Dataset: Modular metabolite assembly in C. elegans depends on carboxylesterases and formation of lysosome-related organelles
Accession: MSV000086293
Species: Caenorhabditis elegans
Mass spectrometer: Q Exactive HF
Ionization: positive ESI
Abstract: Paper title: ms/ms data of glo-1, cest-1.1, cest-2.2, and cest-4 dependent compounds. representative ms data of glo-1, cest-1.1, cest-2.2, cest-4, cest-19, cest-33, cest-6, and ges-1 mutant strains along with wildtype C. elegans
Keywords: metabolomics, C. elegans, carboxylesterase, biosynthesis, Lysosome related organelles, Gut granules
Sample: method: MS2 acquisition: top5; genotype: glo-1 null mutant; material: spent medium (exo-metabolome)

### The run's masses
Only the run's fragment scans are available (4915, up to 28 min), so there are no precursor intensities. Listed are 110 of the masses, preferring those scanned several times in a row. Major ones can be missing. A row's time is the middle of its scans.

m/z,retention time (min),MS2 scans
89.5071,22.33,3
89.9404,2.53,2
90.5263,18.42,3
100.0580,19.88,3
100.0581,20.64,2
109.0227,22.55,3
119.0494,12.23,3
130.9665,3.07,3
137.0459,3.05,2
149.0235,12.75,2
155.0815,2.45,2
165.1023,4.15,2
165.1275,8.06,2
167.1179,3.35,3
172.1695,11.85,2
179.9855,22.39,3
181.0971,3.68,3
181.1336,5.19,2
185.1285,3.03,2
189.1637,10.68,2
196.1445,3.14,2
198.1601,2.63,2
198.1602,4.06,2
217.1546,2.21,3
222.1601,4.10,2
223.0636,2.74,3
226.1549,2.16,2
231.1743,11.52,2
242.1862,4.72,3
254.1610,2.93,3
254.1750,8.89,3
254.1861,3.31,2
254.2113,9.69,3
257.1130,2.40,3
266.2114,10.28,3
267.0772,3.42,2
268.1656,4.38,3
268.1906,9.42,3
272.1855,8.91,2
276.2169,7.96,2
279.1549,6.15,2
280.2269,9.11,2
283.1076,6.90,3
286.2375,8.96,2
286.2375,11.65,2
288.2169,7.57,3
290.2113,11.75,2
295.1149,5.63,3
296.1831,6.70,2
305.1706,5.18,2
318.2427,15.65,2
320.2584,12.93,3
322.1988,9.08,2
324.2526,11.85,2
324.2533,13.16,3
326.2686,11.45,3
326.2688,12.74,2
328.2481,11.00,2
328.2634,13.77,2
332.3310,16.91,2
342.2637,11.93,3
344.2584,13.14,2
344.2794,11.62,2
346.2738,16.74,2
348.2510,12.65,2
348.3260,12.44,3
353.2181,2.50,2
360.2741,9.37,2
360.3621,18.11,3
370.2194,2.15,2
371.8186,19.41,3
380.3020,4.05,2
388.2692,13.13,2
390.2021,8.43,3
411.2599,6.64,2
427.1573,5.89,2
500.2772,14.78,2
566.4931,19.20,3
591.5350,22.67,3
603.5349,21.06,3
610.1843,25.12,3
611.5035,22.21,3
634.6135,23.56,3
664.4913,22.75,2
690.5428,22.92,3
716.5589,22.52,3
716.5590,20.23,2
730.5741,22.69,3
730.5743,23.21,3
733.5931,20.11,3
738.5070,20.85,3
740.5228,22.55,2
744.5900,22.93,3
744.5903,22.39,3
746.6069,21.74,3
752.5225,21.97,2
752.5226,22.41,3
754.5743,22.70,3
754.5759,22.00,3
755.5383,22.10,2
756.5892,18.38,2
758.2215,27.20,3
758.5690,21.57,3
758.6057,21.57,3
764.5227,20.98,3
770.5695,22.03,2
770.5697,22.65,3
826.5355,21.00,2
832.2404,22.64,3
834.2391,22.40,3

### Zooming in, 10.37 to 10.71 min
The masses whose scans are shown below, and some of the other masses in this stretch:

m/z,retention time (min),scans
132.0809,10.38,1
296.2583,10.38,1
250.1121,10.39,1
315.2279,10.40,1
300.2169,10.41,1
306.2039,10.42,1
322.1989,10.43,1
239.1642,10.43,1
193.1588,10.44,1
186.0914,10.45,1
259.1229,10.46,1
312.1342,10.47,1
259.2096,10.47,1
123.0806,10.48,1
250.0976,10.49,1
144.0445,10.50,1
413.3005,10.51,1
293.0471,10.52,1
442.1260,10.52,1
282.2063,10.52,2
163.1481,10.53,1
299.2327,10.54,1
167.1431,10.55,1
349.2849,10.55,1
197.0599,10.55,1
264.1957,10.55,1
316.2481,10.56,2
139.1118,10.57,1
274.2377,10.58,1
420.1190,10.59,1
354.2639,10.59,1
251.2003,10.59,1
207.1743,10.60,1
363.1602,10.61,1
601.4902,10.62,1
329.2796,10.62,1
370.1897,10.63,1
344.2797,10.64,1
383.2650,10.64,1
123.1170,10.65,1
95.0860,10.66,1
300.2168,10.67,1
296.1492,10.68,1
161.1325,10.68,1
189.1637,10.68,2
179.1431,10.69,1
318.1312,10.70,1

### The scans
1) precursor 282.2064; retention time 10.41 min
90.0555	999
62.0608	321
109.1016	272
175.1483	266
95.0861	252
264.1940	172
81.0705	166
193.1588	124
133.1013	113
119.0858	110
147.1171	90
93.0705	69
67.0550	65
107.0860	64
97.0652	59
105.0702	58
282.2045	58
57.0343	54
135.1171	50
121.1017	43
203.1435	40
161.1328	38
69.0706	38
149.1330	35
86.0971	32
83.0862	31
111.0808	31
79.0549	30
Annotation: Tentatively the lipid FA 13:2 amide of alanine (C16H27NO3, [M+H]+). Estimated probability 0.50.
Peaks:
  282.2045: C16H28NO3+ precursor
  193.1588: C13H21O+ loss of C3H7NO2
  175.1483: C13H19+
  147.1171: C11H15+
  135.1171: C10H15+
  133.1013: C10H13+
  121.1017: C9H13+
  119.0858: C9H11+
  109.1016: C8H13+
  107.0860: C8H11+
  105.0702: C8H9+
  97.0652: C6H9O+
  95.0861: C7H11+
  93.0705: C7H9+
  90.0555: C3H8NO2+
  81.0705: C6H9+
  67.0550: C5H7+
  62.0608: C2H8NO+
  57.0343: C3H5O+

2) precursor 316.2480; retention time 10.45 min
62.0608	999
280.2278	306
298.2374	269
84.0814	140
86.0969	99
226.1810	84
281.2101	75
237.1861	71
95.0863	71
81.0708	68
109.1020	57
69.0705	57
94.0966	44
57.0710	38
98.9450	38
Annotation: Ion formula C17H34NO4+; adduct and structure open. Estimated probability 1.00.
Peaks:
  280.2278: C17H30NO2+ loss of 2 H2O
  237.1861: C15H25O2+
  226.1810: C13H24NO2+ loss of C4H10O2
  109.1020: C8H13+
  95.0863: C7H11+
  86.0969: C5H12N+
  84.0814: C5H10N+
  81.0708: C6H9+
  69.0705: C5H9+
  62.0608: C2H8NO+

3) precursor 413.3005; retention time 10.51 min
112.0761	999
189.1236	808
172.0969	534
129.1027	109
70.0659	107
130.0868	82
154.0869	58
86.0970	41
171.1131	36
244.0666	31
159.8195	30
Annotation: By mass alone: 154.0869 C8H12NO2+, 130.0868 C6H12NO2+, 129.1027 C6H13N2O+, 112.0761 C6H10NO+, 70.0659 C4H8N+. No confident formula. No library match.

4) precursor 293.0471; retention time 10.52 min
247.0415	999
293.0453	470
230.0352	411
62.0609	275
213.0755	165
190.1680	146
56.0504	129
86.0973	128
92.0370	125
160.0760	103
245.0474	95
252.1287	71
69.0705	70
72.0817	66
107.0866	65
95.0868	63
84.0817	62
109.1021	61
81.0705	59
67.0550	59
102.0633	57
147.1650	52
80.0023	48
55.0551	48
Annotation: Neutral losses: CH2O2 to 247.0415. By mass alone: 81.0705 C6H9+, 69.0705 C5H9+, 67.0550 C5H7+. No confident formula. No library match.

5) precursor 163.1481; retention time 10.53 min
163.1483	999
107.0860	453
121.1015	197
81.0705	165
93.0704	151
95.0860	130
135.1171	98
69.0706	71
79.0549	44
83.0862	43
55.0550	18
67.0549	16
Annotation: Ion formula C12H19+; adduct and structure open. Estimated probability 1.00.
Peaks:
  163.1483: C12H19+ precursor
  135.1171: C10H15+ loss of C2H4
  121.1015: C9H13+ loss of C3H6
  107.0860: C8H11+ loss of C4H8
  95.0860: C7H11+ loss of C5H8
  93.0704: C7H9+ loss of C5H10
  83.0862: C6H11+ loss of C6H8
  81.0705: C6H9+ loss of C6H10
  79.0549: C6H7+ loss of C6H12
  69.0706: C5H9+ loss of C7H10

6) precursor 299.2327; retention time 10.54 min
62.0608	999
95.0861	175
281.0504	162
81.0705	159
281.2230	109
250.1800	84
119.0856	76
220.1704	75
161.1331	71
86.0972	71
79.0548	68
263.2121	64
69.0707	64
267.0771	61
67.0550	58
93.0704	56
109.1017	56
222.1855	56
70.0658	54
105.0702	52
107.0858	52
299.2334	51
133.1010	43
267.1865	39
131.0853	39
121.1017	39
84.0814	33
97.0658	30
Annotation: Elutes with scan 1, and the two masses fit one molecule, C16H27NO3, as [M+H]+ there and [M+NH4]+ here. That would make the ion C16H31N2O3+.
Peaks:
  299.2334: C16H31N2O3+ precursor
  281.2230: C16H29N2O2+ loss of H2O
  263.2121: C16H27N2O+ loss of 2 H2O
  222.1855: C14H24NO+ loss of C2H7NO2
  220.1704: C14H22NO+
  161.1331: C12H17+
  133.1010: C10H13+
  119.0856: C9H11+
  109.1017: C8H13+
  107.0858: C8H11+
  105.0702: C8H9+
  95.0861: C7H11+
  93.0704: C7H9+
  86.0972: C5H12N+
  81.0705: C6H9+
  79.0548: C6H7+
  70.0658: C4H8N+
  69.0707: C5H9+
  67.0550: C5H7+
  62.0608: C2H8NO+

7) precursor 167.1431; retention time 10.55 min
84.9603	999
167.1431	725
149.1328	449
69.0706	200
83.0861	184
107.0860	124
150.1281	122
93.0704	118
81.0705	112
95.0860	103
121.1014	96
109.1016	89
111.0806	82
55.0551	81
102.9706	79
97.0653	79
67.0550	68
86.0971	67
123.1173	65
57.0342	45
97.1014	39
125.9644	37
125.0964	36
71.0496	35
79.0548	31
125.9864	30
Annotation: Ion formula C11H19O+; adduct and structure open. Estimated probability 1.00.
Peaks:
  167.1431: C11H19O+ precursor
  149.1328: C11H17+ loss of H2O
  123.1173: C9H15+ loss of C2H4O
  121.1014: C9H13+ loss of C2H6O
  111.0806: C7H11O+ loss of C4H8
  109.1016: C8H13+ loss of C3H6O
  107.0860: C8H11+ loss of C3H8O
  97.0653: C6H9O+ loss of C5H10
  95.0860: C7H11+ loss of C4H8O
  93.0704: C7H9+ loss of C4H10O
  83.0861: C6H11+ loss of C5H8O
  81.0705: C6H9+ loss of C5H10O
  69.0706: C5H9+ loss of C6H10O
  67.0550: C5H7+
  57.0342: C3H5O+
  55.0551: C4H7+

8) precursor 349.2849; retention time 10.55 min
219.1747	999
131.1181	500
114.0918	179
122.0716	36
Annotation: C21H37N2O2+; most likely C21H36N2O2 as [M+H]+. No structure assigned. Estimated probability 0.99.
Peaks:
  219.1747: C15H23O+
  131.1181: C6H15N2O+
  114.0918: C6H12NO+
Structure candidates for C21H36N2O2 [M+H]+, most likely first:
  CC(=O)NCCCCNCc1cc(C(C)(C)C)c(O)c(C(C)(C)C)c1 (in silico) (0.17)
  not listed (0.83)

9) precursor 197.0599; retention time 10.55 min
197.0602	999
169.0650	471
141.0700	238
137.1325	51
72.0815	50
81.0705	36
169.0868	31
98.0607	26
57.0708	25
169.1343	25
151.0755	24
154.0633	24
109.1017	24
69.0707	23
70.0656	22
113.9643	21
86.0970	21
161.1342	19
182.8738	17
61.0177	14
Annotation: Ion formula C13H9O2+; adduct and structure open. This ion alone may not settle the call. Estimated probability 0.94.
Peaks:
  197.0602: C13H9O2+ precursor
  169.0650: C12H9O+ loss of CO
  141.0700: C11H9+ loss of C2O2

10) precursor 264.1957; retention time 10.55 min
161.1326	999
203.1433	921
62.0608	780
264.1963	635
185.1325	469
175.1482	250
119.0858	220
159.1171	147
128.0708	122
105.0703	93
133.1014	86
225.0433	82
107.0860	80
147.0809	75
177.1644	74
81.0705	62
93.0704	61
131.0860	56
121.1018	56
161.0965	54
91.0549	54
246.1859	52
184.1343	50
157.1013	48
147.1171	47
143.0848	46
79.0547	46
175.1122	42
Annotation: Appears at about the same time as scan 1, and together they fit one molecule, C16H27NO3, as [M+H]+ there and [M+H-H2O]+ here. From this scan alone: Fragments are those of a N-acylethanolamine. Mass fits NAE 14:4, C16H25NO2, as [M+H]+.
Peaks:
  264.1963: C16H26NO2+ precursor
  246.1859: C16H24NO+ loss of H2O
  203.1433: C14H19O+ loss of C2H7NO
  185.1325: C14H17+
  184.1343: C10H18NO2+ loss of C6H8
  177.1644: C13H21+ loss of C3H5NO2
  175.1482: C13H19+ loss of C3H7NO2
  175.1122: C12H15O+ loss of C4H11NO
  161.1326: C12H17+
  161.0965: C11H13O+
  159.1171: C12H15+
  147.1171: C11H15+
  147.0809: C10H11O+
  133.1014: C10H13+
  131.0860: C10H11+
  128.0708: C6H10NO2+
  121.1018: C9H13+
  119.0858: C9H11+
  107.0860: C8H11+
  105.0703: C8H9+
  93.0704: C7H9+
  91.0549: C7H7+
  81.0705: C6H9+
  79.0547: C6H7+
  62.0608: C2H8NO+

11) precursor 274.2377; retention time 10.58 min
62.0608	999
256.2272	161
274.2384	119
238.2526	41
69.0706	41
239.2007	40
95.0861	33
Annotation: C15H32NO3+; most likely C15H31NO3 as [M+H]+. No structure assigned. Estimated probability 0.96. Likely class: Organonitrogen compounds.
Peaks:
  274.2384: C15H32NO3+ precursor
  256.2272: C15H30NO2+ loss of H2O
  239.2007: C15H27O2+ loss of H2O + NH3
  69.0706: C5H9+
  62.0608: C2H8NO+
Structure candidates for C15H31NO3 [M+H]+, most likely first:
  CCCCCCCCCCC(O)CC(=O)NCCO (in silico) (0.09)
  O=C(CCCCCCCCCCCCO)NCCO (in silico) (0.09)
  not listed (0.82)

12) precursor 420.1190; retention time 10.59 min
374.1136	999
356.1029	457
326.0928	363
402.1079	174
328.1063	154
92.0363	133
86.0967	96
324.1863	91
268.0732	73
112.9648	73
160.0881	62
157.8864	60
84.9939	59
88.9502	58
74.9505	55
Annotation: By mass alone: 160.0881 C9H10N3+, 86.0967 C5H12N+. No confident formula. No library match.

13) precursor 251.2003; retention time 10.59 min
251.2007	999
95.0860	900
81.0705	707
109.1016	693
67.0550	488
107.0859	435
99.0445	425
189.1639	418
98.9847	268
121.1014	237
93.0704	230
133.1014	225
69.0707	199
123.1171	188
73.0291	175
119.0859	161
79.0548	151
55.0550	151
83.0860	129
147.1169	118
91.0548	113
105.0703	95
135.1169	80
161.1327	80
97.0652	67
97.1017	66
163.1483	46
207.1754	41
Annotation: Ion formula C16H27O2+; adduct and structure open. Estimated probability 1.00. Likely class: Fatty Acyls.
Peaks:
  251.2007: C16H27O2+ precursor
  207.1754: C14H23O+ loss of C2H4O
  189.1639: C14H21+ loss of C2H6O2
  163.1483: C12H19+ loss of C4H8O2
  161.1327: C12H17+ loss of C4H10O2
  147.1169: C11H15+
  135.1169: C10H15+
  133.1014: C10H13+
  123.1171: C9H15+
  121.1014: C9H13+
  119.0859: C9H11+
  109.1016: C8H13+
  107.0859: C8H11+
  105.0703: C8H9+
  99.0445: C5H7O2+
  97.1017: C7H13+
  97.0652: C6H9O+
  95.0860: C7H11+
  93.0704: C7H9+
  91.0548: C7H7+
  83.0860: C6H11+
  81.0705: C6H9+
  79.0548: C6H7+
  73.0291: C3H5O2+
  69.0707: C5H9+
  67.0550: C5H7+
  55.0550: C4H7+

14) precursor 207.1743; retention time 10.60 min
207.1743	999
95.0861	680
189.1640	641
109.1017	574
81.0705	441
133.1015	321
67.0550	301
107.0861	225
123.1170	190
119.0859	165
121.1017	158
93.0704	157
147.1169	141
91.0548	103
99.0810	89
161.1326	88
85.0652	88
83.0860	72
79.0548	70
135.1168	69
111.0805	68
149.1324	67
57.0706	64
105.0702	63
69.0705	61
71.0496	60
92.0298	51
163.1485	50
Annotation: Ion formula C14H23O+; adduct and structure open. Estimated probability 1.00.
Peaks:
  207.1743: C14H23O+ precursor
  189.1640: C14H21+ loss of H2O
  163.1485: C12H19+ loss of C2H4O
  161.1326: C12H17+ loss of C2H6O
  149.1324: C11H17+ loss of C3H6O
  147.1169: C11H15+ loss of C3H8O
  135.1168: C10H15+ loss of C4H8O
  133.1015: C10H13+ loss of C4H10O
  123.1170: C9H15+ loss of C5H8O
  121.1017: C9H13+ loss of C5H10O
  119.0859: C9H11+ loss of C5H12O
  111.0805: C7H11O+ loss of C7H12
  109.1017: C8H13+ loss of C6H10O
  107.0861: C8H11+
  105.0702: C8H9+
  99.0810: C6H11O+
  95.0861: C7H11+
  93.0704: C7H9+
  91.0548: C7H7+
  85.0652: C5H9O+
  83.0860: C6H11+
  81.0705: C6H9+
  79.0548: C6H7+
  71.0496: C4H7O+
  69.0705: C5H9+
  67.0550: C5H7+
  57.0706: C4H9+

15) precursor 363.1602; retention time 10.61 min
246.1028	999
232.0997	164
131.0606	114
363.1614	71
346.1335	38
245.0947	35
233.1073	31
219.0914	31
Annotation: C24H19N4+; most likely C24H18N4 as [M+H]+. No structure assigned. Estimated probability 0.97.
Peaks:
  363.1614: C24H19N4+ precursor
  246.1028: C16H12N3+
  232.0997: C16H12N2+•
  131.0606: C8H7N2+

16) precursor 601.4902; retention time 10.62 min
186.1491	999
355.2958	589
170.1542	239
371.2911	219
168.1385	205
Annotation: By mass alone: 170.1542 C10H20NO+, 168.1385 C10H18NO+. No confident formula. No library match.

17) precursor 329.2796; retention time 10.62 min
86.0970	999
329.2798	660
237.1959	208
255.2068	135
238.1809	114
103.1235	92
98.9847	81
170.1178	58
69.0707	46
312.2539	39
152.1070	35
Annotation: Ion formula C18H37N2O3+; adduct and structure open. Estimated probability 0.97.
Peaks:
  329.2798: C18H37N2O3+ precursor
  170.1178: C9H16NO2+
  103.1235: C5H15N2+
  86.0970: C5H12N+
  69.0707: C5H9+

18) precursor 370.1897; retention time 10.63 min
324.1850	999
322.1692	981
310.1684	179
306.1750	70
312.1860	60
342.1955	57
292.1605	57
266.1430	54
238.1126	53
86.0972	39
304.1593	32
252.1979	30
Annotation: Neutral losses: CH2O2 to 324.1850. Formula candidates: C15H32NO7S+, score 0.55; C18H29ClN3O3+, score 0.11. The first would be C15H31NO7S as [M+H]+. Under C15H32NO7S+: peaks explained: 342.1955 C14H32NO6S+, 324.1850 C14H30NO5S+, 322.1692 C14H28NO5S+, 312.1860 C13H30NO5S+, 306.1750 C14H28NO4S+, 266.1430 C11H24NO4S+, 238.1126 C9H20NO4S+. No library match.

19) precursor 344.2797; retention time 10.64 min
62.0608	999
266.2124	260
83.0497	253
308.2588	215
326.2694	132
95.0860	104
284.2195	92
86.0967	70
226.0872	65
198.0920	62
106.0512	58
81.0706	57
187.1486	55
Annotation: Ion formula C19H38NO4+; adduct and structure open. Estimated probability 0.99.
Peaks:
  326.2694: C19H36NO3+ loss of H2O
  308.2588: C19H34NO2+ loss of 2 H2O
  266.2124: C16H28NO2+
  187.1486: C14H19+
  106.0512: C3H8NO3+
  95.0860: C7H11+
  86.0967: C5H12N+
  83.0497: C5H7O+
  81.0706: C6H9+
  62.0608: C2H8NO+

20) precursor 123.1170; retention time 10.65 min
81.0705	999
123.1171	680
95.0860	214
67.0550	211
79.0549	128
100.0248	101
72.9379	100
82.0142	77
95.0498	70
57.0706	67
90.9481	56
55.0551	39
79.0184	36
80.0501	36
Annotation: Ion formula C9H15+; adduct and structure open. Estimated probability 1.00.
Peaks:
  123.1171: C9H15+ precursor
  95.0860: C7H11+ loss of C2H4
  81.0705: C6H9+ loss of C3H6
  79.0549: C6H7+ loss of C3H8
  67.0550: C5H7+ loss of C4H8
  57.0706: C4H9+ loss of C5H6

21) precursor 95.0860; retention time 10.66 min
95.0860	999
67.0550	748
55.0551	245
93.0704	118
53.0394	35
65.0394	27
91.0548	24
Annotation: Ion formula C7H11+; adduct and structure open. Estimated probability 1.00.
Peaks:
  95.0860: C7H11+ precursor
  67.0550: C5H7+ loss of C2H4
  55.0551: C4H7+ loss of C3H4
  53.0394: C4H5+ loss of C3H6
Structure candidates for C7H12O [M+H-H2O]+, most likely first:
  2E,4Z-Heptadien-1-ol, CCC=CC=CCO (0.13)
  not listed (0.87)

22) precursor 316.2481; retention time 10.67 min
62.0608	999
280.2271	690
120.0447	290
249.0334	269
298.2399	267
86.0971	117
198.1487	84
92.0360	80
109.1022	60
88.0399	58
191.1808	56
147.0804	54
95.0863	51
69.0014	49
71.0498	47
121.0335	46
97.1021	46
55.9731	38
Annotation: Ion formula C17H34NO4+; adduct and structure open. Estimated probability 0.98.
Peaks:
  298.2399: C17H32NO3+ loss of H2O
  198.1487: C11H20NO2+
  191.1808: C14H23+
  147.0804: C10H11O+
  120.0447: C7H6NO+
  109.1022: C8H13+
  97.1021: C7H13+
  95.0863: C7H11+
  88.0399: C3H6NO2+
  86.0971: C5H12N+
  71.0498: C4H7O+
  62.0608: C2H8NO+

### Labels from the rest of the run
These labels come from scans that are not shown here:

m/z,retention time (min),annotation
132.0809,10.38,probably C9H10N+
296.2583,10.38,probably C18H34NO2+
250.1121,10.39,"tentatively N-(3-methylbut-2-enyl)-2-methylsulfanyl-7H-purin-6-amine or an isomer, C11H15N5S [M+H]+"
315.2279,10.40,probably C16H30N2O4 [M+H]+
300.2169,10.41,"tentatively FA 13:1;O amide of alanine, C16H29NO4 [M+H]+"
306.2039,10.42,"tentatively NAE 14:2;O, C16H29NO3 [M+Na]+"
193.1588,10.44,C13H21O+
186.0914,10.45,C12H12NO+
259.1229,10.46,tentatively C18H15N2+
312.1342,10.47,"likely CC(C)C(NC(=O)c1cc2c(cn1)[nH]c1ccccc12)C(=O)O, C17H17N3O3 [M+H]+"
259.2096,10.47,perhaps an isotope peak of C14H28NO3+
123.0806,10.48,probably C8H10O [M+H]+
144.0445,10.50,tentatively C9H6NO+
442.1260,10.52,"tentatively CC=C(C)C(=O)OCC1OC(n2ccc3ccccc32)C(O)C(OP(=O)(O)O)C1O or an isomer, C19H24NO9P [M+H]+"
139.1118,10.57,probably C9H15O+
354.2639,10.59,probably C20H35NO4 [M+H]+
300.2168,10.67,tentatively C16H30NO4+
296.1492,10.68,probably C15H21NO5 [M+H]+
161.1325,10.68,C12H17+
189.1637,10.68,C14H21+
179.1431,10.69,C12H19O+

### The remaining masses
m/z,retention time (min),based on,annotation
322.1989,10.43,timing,probably [M+Na]+ of the molecule that gives 300.2169 (tentatively FA 13:1;O amide of alanine)
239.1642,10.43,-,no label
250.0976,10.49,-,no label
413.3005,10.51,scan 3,no label
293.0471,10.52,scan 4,no label
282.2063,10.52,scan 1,"tentatively FA 13:2 amide of alanine, C16H27NO3 [M+H]+"
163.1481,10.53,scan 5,C12H19+
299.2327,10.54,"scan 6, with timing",probably [M+NH4]+ of the molecule that gives 282.2063 (tentatively FA 13:2 amide of alanine)
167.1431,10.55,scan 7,C11H19O+
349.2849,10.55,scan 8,probably C21H36N2O2 [M+H]+
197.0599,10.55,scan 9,probably C13H9O2+
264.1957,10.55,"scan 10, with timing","NAE 14:4, C16H25NO2 [M+H]+, though it may just be [M+H-H2O]+ of the molecule that gives 282.2063 (tentatively FA 13:2 amide of alanine)"
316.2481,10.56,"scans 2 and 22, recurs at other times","C17H34NO4+ (perhaps background, or a peak's tail)"
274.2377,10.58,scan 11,probably C15H31NO3 [M+H]+
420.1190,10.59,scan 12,no label
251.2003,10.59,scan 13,C16H27O2+
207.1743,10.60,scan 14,C14H23O+
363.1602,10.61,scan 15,probably C24H18N4 [M+H]+
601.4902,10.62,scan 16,no label
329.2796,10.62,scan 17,C18H37N2O3+
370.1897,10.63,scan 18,no label
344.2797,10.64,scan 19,C19H38NO4+
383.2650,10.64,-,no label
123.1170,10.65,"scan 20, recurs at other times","C9H15+ (perhaps background, or a peak's tail)"
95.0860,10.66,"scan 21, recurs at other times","C7H11+ (perhaps background, or a peak's tail)"
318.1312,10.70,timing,probably [M+Na]+ of the molecule that gives 296.1492 (C15H21NO5)

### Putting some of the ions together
- At 10.41 min, 2 masses probably come from one molecule, tentatively FA 13:1;O amide of alanine (C16H29NO4): 300.2169 [M+H]+ and 322.1989 [M+Na]+.
- At 10.52 min, 2 masses probably come from one molecule, tentatively FA 13:2 amide of alanine (C16H27NO3): 282.2063 [M+H]+ and 299.2327 [M+NH4]+.
- At 10.68 min, 2 masses probably come from one molecule, C15H21NO5: 296.1492 [M+H]+ and 318.1312 [M+Na]+.